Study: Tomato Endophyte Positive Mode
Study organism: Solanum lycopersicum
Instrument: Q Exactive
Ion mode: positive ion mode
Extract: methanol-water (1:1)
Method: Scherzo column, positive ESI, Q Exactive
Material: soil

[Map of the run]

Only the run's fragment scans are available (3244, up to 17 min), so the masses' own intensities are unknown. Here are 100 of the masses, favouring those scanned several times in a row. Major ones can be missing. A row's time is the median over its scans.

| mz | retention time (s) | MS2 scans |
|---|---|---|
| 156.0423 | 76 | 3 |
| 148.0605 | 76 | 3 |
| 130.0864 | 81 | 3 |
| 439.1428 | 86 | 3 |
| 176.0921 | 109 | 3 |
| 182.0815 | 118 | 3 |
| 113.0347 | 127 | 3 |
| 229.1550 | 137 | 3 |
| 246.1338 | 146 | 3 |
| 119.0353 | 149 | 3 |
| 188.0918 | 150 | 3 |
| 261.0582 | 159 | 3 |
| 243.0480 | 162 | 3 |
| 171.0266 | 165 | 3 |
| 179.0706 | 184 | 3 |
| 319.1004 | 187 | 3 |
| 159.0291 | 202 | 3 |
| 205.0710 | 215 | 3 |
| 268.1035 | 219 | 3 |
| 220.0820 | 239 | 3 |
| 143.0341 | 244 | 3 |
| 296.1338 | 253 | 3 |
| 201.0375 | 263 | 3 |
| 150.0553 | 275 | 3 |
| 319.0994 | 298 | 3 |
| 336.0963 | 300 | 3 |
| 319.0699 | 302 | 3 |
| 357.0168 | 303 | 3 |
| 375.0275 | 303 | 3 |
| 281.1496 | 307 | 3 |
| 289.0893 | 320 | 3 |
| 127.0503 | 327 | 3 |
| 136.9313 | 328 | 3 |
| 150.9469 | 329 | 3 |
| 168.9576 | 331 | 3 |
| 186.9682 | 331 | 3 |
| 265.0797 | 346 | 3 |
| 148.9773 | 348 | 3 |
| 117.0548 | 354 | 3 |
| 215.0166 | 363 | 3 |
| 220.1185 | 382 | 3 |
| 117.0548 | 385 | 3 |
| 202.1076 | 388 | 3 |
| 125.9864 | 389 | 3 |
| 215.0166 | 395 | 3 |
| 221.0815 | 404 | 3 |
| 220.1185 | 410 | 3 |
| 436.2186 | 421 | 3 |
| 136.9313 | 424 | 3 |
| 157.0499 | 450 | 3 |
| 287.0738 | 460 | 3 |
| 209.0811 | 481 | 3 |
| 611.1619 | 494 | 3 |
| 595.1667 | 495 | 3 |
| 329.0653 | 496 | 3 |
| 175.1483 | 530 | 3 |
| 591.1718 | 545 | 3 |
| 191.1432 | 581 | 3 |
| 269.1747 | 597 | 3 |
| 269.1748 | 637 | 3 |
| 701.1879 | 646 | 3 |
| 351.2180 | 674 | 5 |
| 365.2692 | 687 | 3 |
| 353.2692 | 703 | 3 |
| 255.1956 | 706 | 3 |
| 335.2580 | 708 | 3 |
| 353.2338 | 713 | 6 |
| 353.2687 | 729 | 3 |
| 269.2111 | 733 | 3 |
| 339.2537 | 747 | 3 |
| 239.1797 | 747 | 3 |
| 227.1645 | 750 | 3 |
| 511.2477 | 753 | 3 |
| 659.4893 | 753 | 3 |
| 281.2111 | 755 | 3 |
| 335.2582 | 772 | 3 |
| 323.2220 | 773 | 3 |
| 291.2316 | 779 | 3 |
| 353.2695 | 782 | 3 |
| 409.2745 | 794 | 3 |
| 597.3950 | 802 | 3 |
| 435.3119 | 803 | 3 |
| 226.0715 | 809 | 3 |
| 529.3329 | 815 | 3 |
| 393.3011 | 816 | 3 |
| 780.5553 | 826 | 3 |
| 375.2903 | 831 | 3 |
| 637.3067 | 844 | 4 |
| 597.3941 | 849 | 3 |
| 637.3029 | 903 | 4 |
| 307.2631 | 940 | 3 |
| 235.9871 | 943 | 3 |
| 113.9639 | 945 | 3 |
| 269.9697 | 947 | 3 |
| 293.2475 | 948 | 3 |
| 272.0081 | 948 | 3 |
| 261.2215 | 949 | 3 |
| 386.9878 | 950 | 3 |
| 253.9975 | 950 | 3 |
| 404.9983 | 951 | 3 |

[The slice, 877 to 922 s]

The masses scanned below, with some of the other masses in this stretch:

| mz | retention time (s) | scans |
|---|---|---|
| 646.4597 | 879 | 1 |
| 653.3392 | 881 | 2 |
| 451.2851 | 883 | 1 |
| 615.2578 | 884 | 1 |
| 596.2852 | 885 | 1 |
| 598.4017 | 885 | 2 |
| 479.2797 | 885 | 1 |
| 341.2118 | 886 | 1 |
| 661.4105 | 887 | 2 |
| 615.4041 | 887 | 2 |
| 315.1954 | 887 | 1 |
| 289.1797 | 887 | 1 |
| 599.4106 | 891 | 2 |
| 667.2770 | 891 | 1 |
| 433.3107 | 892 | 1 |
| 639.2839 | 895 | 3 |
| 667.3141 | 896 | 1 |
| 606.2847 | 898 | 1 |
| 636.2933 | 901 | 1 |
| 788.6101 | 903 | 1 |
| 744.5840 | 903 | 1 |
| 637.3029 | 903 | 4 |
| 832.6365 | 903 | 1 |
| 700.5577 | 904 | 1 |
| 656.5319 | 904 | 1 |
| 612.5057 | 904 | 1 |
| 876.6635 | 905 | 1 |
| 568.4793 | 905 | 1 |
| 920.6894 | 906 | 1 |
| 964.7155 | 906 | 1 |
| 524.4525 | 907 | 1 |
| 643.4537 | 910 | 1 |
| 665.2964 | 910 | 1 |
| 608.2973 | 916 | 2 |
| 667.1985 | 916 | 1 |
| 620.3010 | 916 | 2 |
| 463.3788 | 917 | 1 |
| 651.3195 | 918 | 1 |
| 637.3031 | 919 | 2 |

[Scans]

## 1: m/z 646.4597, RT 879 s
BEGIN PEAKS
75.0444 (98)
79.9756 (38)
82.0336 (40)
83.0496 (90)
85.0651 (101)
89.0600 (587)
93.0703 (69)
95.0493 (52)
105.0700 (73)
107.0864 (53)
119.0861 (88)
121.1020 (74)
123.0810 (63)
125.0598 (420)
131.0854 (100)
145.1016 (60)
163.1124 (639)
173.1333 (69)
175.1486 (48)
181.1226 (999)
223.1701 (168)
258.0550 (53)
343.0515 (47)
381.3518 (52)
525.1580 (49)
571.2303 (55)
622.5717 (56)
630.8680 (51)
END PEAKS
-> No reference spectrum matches. Ranked ion formulas (unconfirmed): C38H65NO5P+ 0.21. Fragments with one fitting formula: 173.1333 C13H17+, 163.1124 C11H15O+, 145.1016 C11H13+, 131.0854 C10H11+, 125.0598 C7H9O2+, 123.0810 C8H11O+, 121.1020 C9H13+, 119.0861 C9H11+, 107.0864 C8H11+, 105.0700 C8H9+, 95.0493 C6H7O+, 93.0703 C7H9+, 89.0600 C4H9O2+, 85.0651 C5H9O+, 83.0496 C5H7O+, 75.0444 C3H7O2+. Often a marker: 89.0600 (polyethylene glycol unit); isomers are possible.

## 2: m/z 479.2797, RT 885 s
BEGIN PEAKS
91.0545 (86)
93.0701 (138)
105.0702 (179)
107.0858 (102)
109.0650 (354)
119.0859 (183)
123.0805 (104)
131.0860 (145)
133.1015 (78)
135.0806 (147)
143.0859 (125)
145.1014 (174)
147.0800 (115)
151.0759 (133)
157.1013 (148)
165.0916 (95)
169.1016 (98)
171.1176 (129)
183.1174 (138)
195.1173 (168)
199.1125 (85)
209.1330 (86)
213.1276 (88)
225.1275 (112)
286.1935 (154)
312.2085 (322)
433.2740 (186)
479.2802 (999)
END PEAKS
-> The ion is C30H39O5+. Confidence 0.98.
Peaks: 479.2802: precursor; 433.2740: C29H37O3+ loss of CH2O2; 312.2085: C21H28O2+•; 286.1935: C19H26O2+•; 225.1275: C16H17O+; 213.1276: C15H17O+; 209.1330: C16H17+; 199.1125: C14H15O+; 195.1173: C15H15+; 183.1174: C14H15+; 171.1176: C13H15+; 169.1016: C13H13+; 165.0916: C10H13O2+; 157.1013: C12H13+; 151.0759: C9H11O2+; 147.0800: C10H11O+; 145.1014: C11H13+; 143.0859: C11H11+; 135.0806: C9H11O+; 133.1015: C10H13+; 131.0860: C10H11+; 123.0805: C8H11O+; 119.0859: C9H11+; 109.0650: C7H9O+; 107.0858: C8H11+; 105.0702: C8H9+; 93.0701: C7H9+; 91.0545: C7H7+

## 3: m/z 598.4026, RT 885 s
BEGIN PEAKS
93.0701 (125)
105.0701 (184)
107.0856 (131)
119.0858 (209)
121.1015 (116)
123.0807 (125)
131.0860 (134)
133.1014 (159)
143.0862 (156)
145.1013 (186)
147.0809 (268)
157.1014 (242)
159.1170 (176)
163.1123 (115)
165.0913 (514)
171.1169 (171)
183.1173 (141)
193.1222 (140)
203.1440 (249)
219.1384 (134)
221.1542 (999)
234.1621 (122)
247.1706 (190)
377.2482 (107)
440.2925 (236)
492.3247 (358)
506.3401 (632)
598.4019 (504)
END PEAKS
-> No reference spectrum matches. Ranked ion formulas (unconfirmed): C36H57NO4P+ 0.17. Fragments with one fitting formula: 171.1169 C13H15+, 163.1123 C11H15O+, 159.1170 C12H15+, 157.1014 C12H13+, 145.1013 C11H13+, 143.0862 C11H11+, 133.1014 C10H13+, 131.0860 C10H11+, 123.0807 C8H11O+, 121.1015 C9H13+, 119.0858 C9H11+, 107.0856 C8H11+, 105.0701 C8H9+, 93.0701 C7H9+.

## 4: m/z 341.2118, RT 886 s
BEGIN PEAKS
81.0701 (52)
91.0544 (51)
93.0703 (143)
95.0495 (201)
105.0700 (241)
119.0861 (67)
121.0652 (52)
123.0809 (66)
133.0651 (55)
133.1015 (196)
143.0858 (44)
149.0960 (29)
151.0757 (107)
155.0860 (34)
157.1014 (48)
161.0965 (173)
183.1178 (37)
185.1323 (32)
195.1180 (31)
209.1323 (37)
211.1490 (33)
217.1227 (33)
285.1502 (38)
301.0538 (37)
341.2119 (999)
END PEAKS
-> The ion is C22H29O3+. Confidence 1.00.
Peaks: 341.2119: precursor; 217.1227: C14H17O2+; 211.1490: C16H19+; 209.1323: C16H17+; 195.1180: C15H15+; 185.1323: C14H17+; 183.1178: C14H15+; 161.0965: C11H13O+; 157.1014: C12H13+; 155.0860: C12H11+; 151.0757: C9H11O2+; 149.0960: C10H13O+; 143.0858: C11H11+; 133.1015: C10H13+; 133.0651: C9H9O+; 123.0809: C8H11O+; 121.0652: C8H9O+; 119.0861: C9H11+; 105.0700: C8H9+; 95.0495: C6H7O+; 93.0703: C7H9+; 91.0544: C7H7+; 81.0701: C6H9+

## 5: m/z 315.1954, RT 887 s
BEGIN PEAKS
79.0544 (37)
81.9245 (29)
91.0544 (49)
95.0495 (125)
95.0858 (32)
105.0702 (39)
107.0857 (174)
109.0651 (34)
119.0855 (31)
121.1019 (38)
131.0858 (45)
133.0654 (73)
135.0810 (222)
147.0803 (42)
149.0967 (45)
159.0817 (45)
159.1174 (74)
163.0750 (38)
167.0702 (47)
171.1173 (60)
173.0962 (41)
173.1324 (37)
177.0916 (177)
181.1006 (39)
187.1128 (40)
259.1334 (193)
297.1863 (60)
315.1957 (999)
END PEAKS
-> The ion is C20H27O3+. Confidence 0.99.
Peaks: 315.1957: precursor; 297.1863: C20H25O2+ loss of H2O; 259.1334: C16H19O3+ loss of C4H8; 187.1128: C13H15O+; 181.1006: C14H13+; 177.0916: C11H13O2+; 173.1324: C13H17+; 173.0962: C12H13O+; 171.1173: C13H15+; 167.0702: C9H11O3+; 163.0750: C10H11O2+; 159.1174: C12H15+; 159.0817: C11H11O+; 149.0967: C10H13O+; 147.0803: C10H11O+; 135.0810: C9H11O+; 133.0654: C9H9O+; 131.0858: C10H11+; 121.1019: C9H13+; 119.0855: C9H11+; 109.0651: C7H9O+; 107.0857: C8H11+; 105.0702: C8H9+; 95.0858: C7H11+; 95.0495: C6H7O+; 91.0544: C7H7+; 79.0544: C6H7+

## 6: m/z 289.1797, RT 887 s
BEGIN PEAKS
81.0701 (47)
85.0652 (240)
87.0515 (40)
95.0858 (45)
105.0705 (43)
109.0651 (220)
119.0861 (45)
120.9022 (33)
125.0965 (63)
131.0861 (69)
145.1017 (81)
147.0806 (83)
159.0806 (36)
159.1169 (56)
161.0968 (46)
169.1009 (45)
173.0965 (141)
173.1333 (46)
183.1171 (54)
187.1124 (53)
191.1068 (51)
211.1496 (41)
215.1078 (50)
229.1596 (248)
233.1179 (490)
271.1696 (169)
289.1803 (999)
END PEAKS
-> The ion is C18H25O3+. Confidence 0.99.
Peaks: 289.1803: precursor; 271.1696: C18H23O2+ loss of H2O; 233.1179: C14H17O3+ loss of C4H8; 229.1596: C16H21O+ loss of C2H4O2; 215.1078: C14H15O2+ loss of C4H10O; 191.1068: C12H15O2+ loss of C6H10O; 187.1124: C13H15O+; 183.1171: C14H15+; 173.1333: C13H17+; 173.0965: C12H13O+; 169.1009: C13H13+; 161.0968: C11H13O+; 159.1169: C12H15+; 159.0806: C11H11O+; 147.0806: C10H11O+; 145.1017: C11H13+; 131.0861: C10H11+; 125.0965: C8H13O+; 119.0861: C9H11+; 109.0651: C7H9O+; 105.0705: C8H9+; 95.0858: C7H11+; 85.0652: C5H9O+; 81.0701: C6H9+

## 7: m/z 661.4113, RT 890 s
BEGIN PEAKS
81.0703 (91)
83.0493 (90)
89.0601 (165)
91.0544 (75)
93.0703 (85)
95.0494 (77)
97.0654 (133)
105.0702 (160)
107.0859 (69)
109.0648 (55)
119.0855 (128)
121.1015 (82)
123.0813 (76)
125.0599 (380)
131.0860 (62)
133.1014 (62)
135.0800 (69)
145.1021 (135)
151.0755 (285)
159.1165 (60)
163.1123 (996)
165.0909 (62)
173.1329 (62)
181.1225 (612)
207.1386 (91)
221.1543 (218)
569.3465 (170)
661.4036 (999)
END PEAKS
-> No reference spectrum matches. Ranked ion formulas (unconfirmed): C41H57O7+ 0.61. The first would be C41H56O7 as [M+H]+. If C41H57O7+: assigned product ions: 569.3465 C34H49O7+, 221.1543 C14H21O2+, 207.1386 C13H19O2+, 181.1225 C11H17O2+, 173.1329 C13H17+, 165.0909 C10H13O2+, 163.1123 C11H15O+, 159.1165 C12H15+, 151.0755 C9H11O2+, 145.1021 C11H13+, 135.0800 C9H11O+, 133.1014 C10H13+, 131.0860 C10H11+, 125.0599 C7H9O2+, 123.0813 C8H11O+, 121.1015 C9H13+, 119.0855 C9H11+, 109.0648 C7H9O+, 107.0859 C8H11+, 105.0702 C8H9+, 97.0654 C6H9O+, 95.0494 C6H7O+, 93.0703 C7H9+, 91.0544 C7H7+, 83.0493 C5H7O+, 81.0703 C6H9+.

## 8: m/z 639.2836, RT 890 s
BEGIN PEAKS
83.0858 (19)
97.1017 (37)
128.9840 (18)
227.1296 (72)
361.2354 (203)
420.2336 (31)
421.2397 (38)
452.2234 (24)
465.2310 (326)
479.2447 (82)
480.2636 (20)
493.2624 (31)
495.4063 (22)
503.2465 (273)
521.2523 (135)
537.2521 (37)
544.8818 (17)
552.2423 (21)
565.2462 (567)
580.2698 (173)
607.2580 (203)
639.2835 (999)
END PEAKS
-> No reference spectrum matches. No confident formula. Neutral losses: CH4O to 607.2580. Fragments with one fitting formula: 97.1017 C7H13+.

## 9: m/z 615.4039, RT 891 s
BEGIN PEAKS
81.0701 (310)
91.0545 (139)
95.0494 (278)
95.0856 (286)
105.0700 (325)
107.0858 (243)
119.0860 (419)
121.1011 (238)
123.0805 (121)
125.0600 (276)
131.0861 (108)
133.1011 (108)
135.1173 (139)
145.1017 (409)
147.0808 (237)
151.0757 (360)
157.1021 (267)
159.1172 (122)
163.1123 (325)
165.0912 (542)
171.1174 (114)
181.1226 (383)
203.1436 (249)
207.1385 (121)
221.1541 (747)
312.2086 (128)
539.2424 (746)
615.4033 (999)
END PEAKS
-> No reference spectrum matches. No confident formula. Fragments with one fitting formula: 171.1174 C13H15+, 163.1123 C11H15O+, 159.1172 C12H15+, 157.1021 C12H13+, 145.1017 C11H13+, 135.1173 C10H15+, 133.1011 C10H13+, 131.0861 C10H11+, 125.0600 C7H9O2+, 123.0805 C8H11O+, 121.1011 C9H13+, 119.0860 C9H11+, 107.0858 C8H11+, 105.0700 C8H9+, 95.0856 C7H11+, 95.0494 C6H7O+, 91.0545 C7H7+, 81.0701 C6H9+. Often a marker: 91.0545 (benzyl or tropylium); isomers are possible.

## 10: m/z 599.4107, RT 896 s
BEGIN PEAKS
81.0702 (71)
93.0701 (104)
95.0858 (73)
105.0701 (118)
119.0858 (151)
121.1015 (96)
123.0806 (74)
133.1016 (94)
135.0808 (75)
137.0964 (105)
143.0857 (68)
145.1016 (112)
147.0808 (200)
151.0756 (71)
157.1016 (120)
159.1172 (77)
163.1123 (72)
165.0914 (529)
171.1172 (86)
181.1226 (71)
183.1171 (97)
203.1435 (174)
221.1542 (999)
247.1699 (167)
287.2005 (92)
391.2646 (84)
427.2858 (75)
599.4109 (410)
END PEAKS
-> Tentative composition C40H55O4+. Confidence 0.81.
Peaks: 599.4109: precursor; 427.2858: C27H39O4+; 391.2646: C27H35O2+; 287.2005: C19H27O2+; 247.1699: C16H23O2+; 221.1542: C14H21O2+; 203.1435: C14H19O+; 183.1171: C14H15+; 181.1226: C11H17O2+; 171.1172: C13H15+; 165.0914: C10H13O2+; 163.1123: C11H15O+; 159.1172: C12H15+; 157.1016: C12H13+; 151.0756: C9H11O2+; 147.0808: C10H11O+; 145.1016: C11H13+; 143.0857: C11H11+; 137.0964: C9H13O+; 135.0808: C9H11O+; 133.1016: C10H13+; 123.0806: C8H11O+; 121.1015: C9H13+; 119.0858: C9H11+; 105.0701: C8H9+; 95.0858: C7H11+; 93.0701: C7H9+; 81.0702: C6H9+

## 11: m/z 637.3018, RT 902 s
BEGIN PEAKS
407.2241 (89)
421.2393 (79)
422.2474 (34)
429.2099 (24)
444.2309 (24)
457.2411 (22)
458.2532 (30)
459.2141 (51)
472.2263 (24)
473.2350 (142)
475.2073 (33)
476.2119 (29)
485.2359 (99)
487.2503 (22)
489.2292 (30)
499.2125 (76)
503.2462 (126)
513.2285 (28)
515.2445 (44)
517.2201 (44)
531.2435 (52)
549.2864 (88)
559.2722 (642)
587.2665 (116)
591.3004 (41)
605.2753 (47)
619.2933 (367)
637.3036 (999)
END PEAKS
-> Ion C37H41N4O6+, likely [M+H]+ of C37H40N4O6; structure open. Confidence 0.94. Class: Tetrapyrroles and derivatives.
Peaks: 637.3036: precursor; 619.2933: C37H39N4O5+ loss of H2O; 605.2753: C36H37N4O5+ loss of CH4O; 587.2665: C36H35N4O4+; 559.2722: C35H35N4O3+ loss of C2H6O3; 549.2864: C34H37N4O3+ loss of C3H4O3; 513.2285: C32H33O6+; 503.2462: C32H31N4O2+; 499.2125: C31H31O6+; 476.2119: C34H26N3+; 407.2241: C27H27N4+

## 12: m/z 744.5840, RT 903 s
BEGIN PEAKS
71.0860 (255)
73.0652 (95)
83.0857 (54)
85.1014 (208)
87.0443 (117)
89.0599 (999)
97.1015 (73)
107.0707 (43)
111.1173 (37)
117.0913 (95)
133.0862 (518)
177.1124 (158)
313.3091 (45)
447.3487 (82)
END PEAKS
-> Ion C38H82NO12+, likely [M+NH4]+ of C38H78O12; structure open. Confidence 0.98. Class: Organooxygen compounds.
Structure candidates for C38H78O12 [M+NH4]+, most likely first: CCCCCCCCCCCCCCCCOCCOCCOCCOCCOCCOCCOCCOCCOCCOCCOCCO: 0.44; something else: 0.56
Peaks: 177.1124: C8H17O4+; 133.0862: C6H13O3+; 117.0913: C6H13O2+; 107.0707: C4H11O3+; 97.1015: C7H13+; 89.0599: C4H9O2+; 87.0443: C4H7O2+; 85.1014: C6H13+; 83.0857: C6H11+; 73.0652: C4H9O+; 71.0860: C5H11+

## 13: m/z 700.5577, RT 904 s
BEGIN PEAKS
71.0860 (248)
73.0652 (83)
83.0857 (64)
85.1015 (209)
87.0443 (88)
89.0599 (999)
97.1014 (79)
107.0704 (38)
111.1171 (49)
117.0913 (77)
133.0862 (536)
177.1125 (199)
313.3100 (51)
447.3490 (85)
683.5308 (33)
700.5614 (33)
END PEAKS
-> Ion C36H78NO11+, likely [M+NH4]+ of C36H74O11; structure open. Confidence 0.96. Class: Organooxygen compounds.
Structure candidates for C36H74O11 [M+NH4]+, most likely first: CCCCCCCCCCCCCCCCOCCOCCOCCOCCOCCOCCOCCOCCOCCOCCO: 0.50; something else: 0.50
Peaks: 700.5614: precursor; 313.3100: C20H41O2+; 177.1125: C8H17O4+; 133.0862: C6H13O3+; 117.0913: C6H13O2+; 111.1171: C8H15+; 97.1014: C7H13+; 89.0599: C4H9O2+; 87.0443: C4H7O2+; 85.1015: C6H13+; 83.0857: C6H11+; 73.0652: C4H9O+; 71.0860: C5H11+

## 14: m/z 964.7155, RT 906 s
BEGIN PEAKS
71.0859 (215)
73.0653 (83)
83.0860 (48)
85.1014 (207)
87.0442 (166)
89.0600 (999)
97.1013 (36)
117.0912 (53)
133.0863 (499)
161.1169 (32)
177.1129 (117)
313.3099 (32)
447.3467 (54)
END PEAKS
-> Ion C48H102NO17+, likely [M+NH4]+ of C48H98O17; structure open. Confidence 0.95.
Peaks: 447.3467: C28H47O4+; 177.1129: C8H17O4+; 133.0863: C6H13O3+; 117.0912: C6H13O2+; 89.0600: C4H9O2+; 87.0442: C4H7O2+; 85.1014: C6H13+; 83.0860: C6H11+; 73.0653: C4H9O+; 71.0859: C5H11+

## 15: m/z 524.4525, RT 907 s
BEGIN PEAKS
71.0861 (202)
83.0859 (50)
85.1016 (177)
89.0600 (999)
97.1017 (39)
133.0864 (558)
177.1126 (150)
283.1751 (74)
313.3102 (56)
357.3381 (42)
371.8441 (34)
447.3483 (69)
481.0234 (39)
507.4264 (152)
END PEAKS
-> Tentatively CCCCCCCCCCCCCCCCOCCOCCOCCOCCOCCOCCO or a related isomer (C28H58O7, [M+NH4]+). Confidence 0.55.
Peaks: 507.4264: C28H59O7+ loss of NH3; 283.1751: C12H27O7+; 85.1016: C6H13+; 83.0859: C6H11+; 71.0861: C5H11+

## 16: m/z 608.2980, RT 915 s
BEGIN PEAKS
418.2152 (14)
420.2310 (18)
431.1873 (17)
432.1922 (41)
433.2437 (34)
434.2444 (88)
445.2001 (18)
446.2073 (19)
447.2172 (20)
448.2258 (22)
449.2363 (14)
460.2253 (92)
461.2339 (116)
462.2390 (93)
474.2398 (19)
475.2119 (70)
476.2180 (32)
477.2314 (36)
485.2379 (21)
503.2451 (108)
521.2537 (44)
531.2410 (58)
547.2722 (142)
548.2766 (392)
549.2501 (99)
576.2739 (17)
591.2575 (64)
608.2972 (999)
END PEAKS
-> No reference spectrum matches. No confident formula. Neutral losses: C2H4O2 to 548.2766, C6H10O4 to 462.2390.

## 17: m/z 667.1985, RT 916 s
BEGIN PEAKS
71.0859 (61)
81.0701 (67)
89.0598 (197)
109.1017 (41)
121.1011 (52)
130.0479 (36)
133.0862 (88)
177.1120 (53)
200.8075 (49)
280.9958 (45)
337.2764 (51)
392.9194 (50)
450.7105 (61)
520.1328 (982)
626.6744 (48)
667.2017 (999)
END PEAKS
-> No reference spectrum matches. Ranked ion formulas (unconfirmed): C29H35N2O16+ 0.30. Fragments with one fitting formula: 133.0862 C6H13O3+, 121.1011 C9H13+, 89.0598 C4H9O2+, 81.0701 C6H9+, 71.0859 C5H11+. Often a marker: 89.0598 (polyethylene glycol unit); isomers are possible.

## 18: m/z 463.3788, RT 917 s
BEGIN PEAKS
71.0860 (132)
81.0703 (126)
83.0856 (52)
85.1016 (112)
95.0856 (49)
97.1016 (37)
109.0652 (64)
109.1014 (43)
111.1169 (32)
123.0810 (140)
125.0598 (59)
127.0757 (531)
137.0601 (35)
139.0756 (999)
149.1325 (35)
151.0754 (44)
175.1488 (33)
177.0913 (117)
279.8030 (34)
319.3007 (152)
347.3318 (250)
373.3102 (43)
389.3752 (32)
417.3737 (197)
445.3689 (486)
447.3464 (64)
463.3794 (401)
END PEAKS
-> Tentative composition C29H51O4+. Confidence 0.58.
Peaks: 463.3794: precursor; 447.3464: C28H47O4+ loss of CH4; 445.3689: C29H49O3+ loss of H2O; 417.3737: C28H49O2+ loss of CH2O2; 373.3102: C25H41O2+ loss of C4H10O2; 347.3318: C24H43O+; 319.3007: C22H39O+; 177.0913: C11H13O2+; 151.0754: C9H11O2+; 139.0756: C8H11O2+; 127.0757: C7H11O2+; 125.0598: C7H9O2+; 123.0810: C8H11O+; 109.1014: C8H13+; 109.0652: C7H9O+; 95.0856: C7H11+; 85.1016: C6H13+; 83.0856: C6H11+; 81.0703: C6H9+; 71.0860: C5H11+

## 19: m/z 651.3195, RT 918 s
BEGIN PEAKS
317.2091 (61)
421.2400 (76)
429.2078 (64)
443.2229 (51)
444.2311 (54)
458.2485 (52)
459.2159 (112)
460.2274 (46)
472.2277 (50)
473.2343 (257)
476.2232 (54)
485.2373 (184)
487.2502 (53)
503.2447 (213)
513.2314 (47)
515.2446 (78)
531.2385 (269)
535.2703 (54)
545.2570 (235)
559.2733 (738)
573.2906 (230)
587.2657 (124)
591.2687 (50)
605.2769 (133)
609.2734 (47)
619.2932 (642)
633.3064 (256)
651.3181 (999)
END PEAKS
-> Ion C38H43N4O6+, likely [M+H]+ of C38H42N4O6; structure open. Confidence 0.89. Class: Tetrapyrroles and derivatives.
Peaks: 651.3181: precursor; 633.3064: C38H41N4O5+ loss of H2O; 619.2932: C37H39N4O5+ loss of CH4O; 609.2734: C35H37N4O6+ loss of C3H6; 605.2769: C36H37N4O5+ loss of C2H6O; 587.2657: C36H35N4O4+; 535.2703: C33H35N4O3+; 531.2385: C33H31N4O3+; 485.2373: C34H31NO2+•; 476.2232: C32H30NO3+; 472.2277: C33H30NO2+; 460.2274: C32H30NO2+; 458.2485: C33H32NO+; 421.2400: C28H29N4+

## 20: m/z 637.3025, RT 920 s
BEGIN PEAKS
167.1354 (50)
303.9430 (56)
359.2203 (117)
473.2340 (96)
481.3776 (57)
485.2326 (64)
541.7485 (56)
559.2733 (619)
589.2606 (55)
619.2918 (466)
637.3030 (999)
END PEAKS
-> Tentative composition C37H41N4O6+. Confidence 0.76. Class: Tetrapyrroles and derivatives. A better scan would help confirm this.
Peaks: 637.3030: precursor; 619.2918: C37H39N4O5+ loss of H2O; 359.2203: C20H29N3O3+•

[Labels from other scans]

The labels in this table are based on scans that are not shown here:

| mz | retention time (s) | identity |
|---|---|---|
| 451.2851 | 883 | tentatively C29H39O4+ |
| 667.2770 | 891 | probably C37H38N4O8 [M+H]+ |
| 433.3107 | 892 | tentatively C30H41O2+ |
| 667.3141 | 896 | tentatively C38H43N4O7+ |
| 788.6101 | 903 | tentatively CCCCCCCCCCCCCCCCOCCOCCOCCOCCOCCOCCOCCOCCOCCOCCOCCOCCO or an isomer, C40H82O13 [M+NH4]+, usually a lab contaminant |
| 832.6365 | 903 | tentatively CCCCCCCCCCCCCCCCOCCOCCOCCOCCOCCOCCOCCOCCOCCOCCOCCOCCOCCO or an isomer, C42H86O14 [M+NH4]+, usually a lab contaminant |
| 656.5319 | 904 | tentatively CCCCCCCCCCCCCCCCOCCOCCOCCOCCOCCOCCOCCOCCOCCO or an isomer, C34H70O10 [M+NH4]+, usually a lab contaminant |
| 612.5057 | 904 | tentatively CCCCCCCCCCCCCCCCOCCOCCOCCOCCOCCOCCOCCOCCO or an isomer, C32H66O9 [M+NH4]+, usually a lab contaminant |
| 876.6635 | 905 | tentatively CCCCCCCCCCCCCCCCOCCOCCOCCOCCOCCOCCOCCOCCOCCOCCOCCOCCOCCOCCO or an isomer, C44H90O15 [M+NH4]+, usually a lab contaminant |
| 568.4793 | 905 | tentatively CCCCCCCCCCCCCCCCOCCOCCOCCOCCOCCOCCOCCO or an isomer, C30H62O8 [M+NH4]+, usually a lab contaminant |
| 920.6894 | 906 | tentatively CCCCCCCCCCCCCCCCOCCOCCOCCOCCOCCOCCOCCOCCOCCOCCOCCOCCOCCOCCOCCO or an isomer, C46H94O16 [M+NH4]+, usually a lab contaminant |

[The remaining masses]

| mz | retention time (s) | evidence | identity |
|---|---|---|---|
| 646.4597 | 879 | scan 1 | unknown |
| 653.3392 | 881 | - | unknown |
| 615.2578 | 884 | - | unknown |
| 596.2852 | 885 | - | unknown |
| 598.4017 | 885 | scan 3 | unknown |
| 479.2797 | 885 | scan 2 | C30H39O5+ |
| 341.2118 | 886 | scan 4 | C22H29O3+ |
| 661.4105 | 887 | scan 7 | unknown |
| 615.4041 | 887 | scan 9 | unknown |
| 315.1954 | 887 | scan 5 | C20H27O3+ |
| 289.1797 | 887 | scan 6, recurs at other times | C18H25O3+ (perhaps background, or a peak's tail) |
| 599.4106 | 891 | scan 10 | tentatively C40H55O4+ |
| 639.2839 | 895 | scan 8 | unknown |
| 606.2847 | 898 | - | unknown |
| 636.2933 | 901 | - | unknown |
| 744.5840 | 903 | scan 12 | probably C38H78O12 [M+NH4]+, in a PEG-type series, so probably a contaminant |
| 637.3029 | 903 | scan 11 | probably C37H40N4O6 [M+H]+ |
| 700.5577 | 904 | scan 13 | probably C36H74O11 [M+NH4]+, in a PEG-type series, so probably a contaminant |
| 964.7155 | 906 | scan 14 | probably C48H98O17 [M+NH4]+, in a PEG-type series, so probably a contaminant |
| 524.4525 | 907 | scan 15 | tentatively CCCCCCCCCCCCCCCCOCCOCCOCCOCCOCCOCCO or an isomer, C28H58O7 [M+NH4]+, usually a lab contaminant |
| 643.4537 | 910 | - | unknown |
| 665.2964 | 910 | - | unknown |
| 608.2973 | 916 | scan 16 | unknown |
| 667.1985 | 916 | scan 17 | unknown |
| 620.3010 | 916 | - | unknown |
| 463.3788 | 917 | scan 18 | tentatively C29H51O4+ |
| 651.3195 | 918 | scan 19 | probably C38H42N4O6 [M+H]+ |
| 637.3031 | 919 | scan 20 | tentatively C37H41N4O6+ |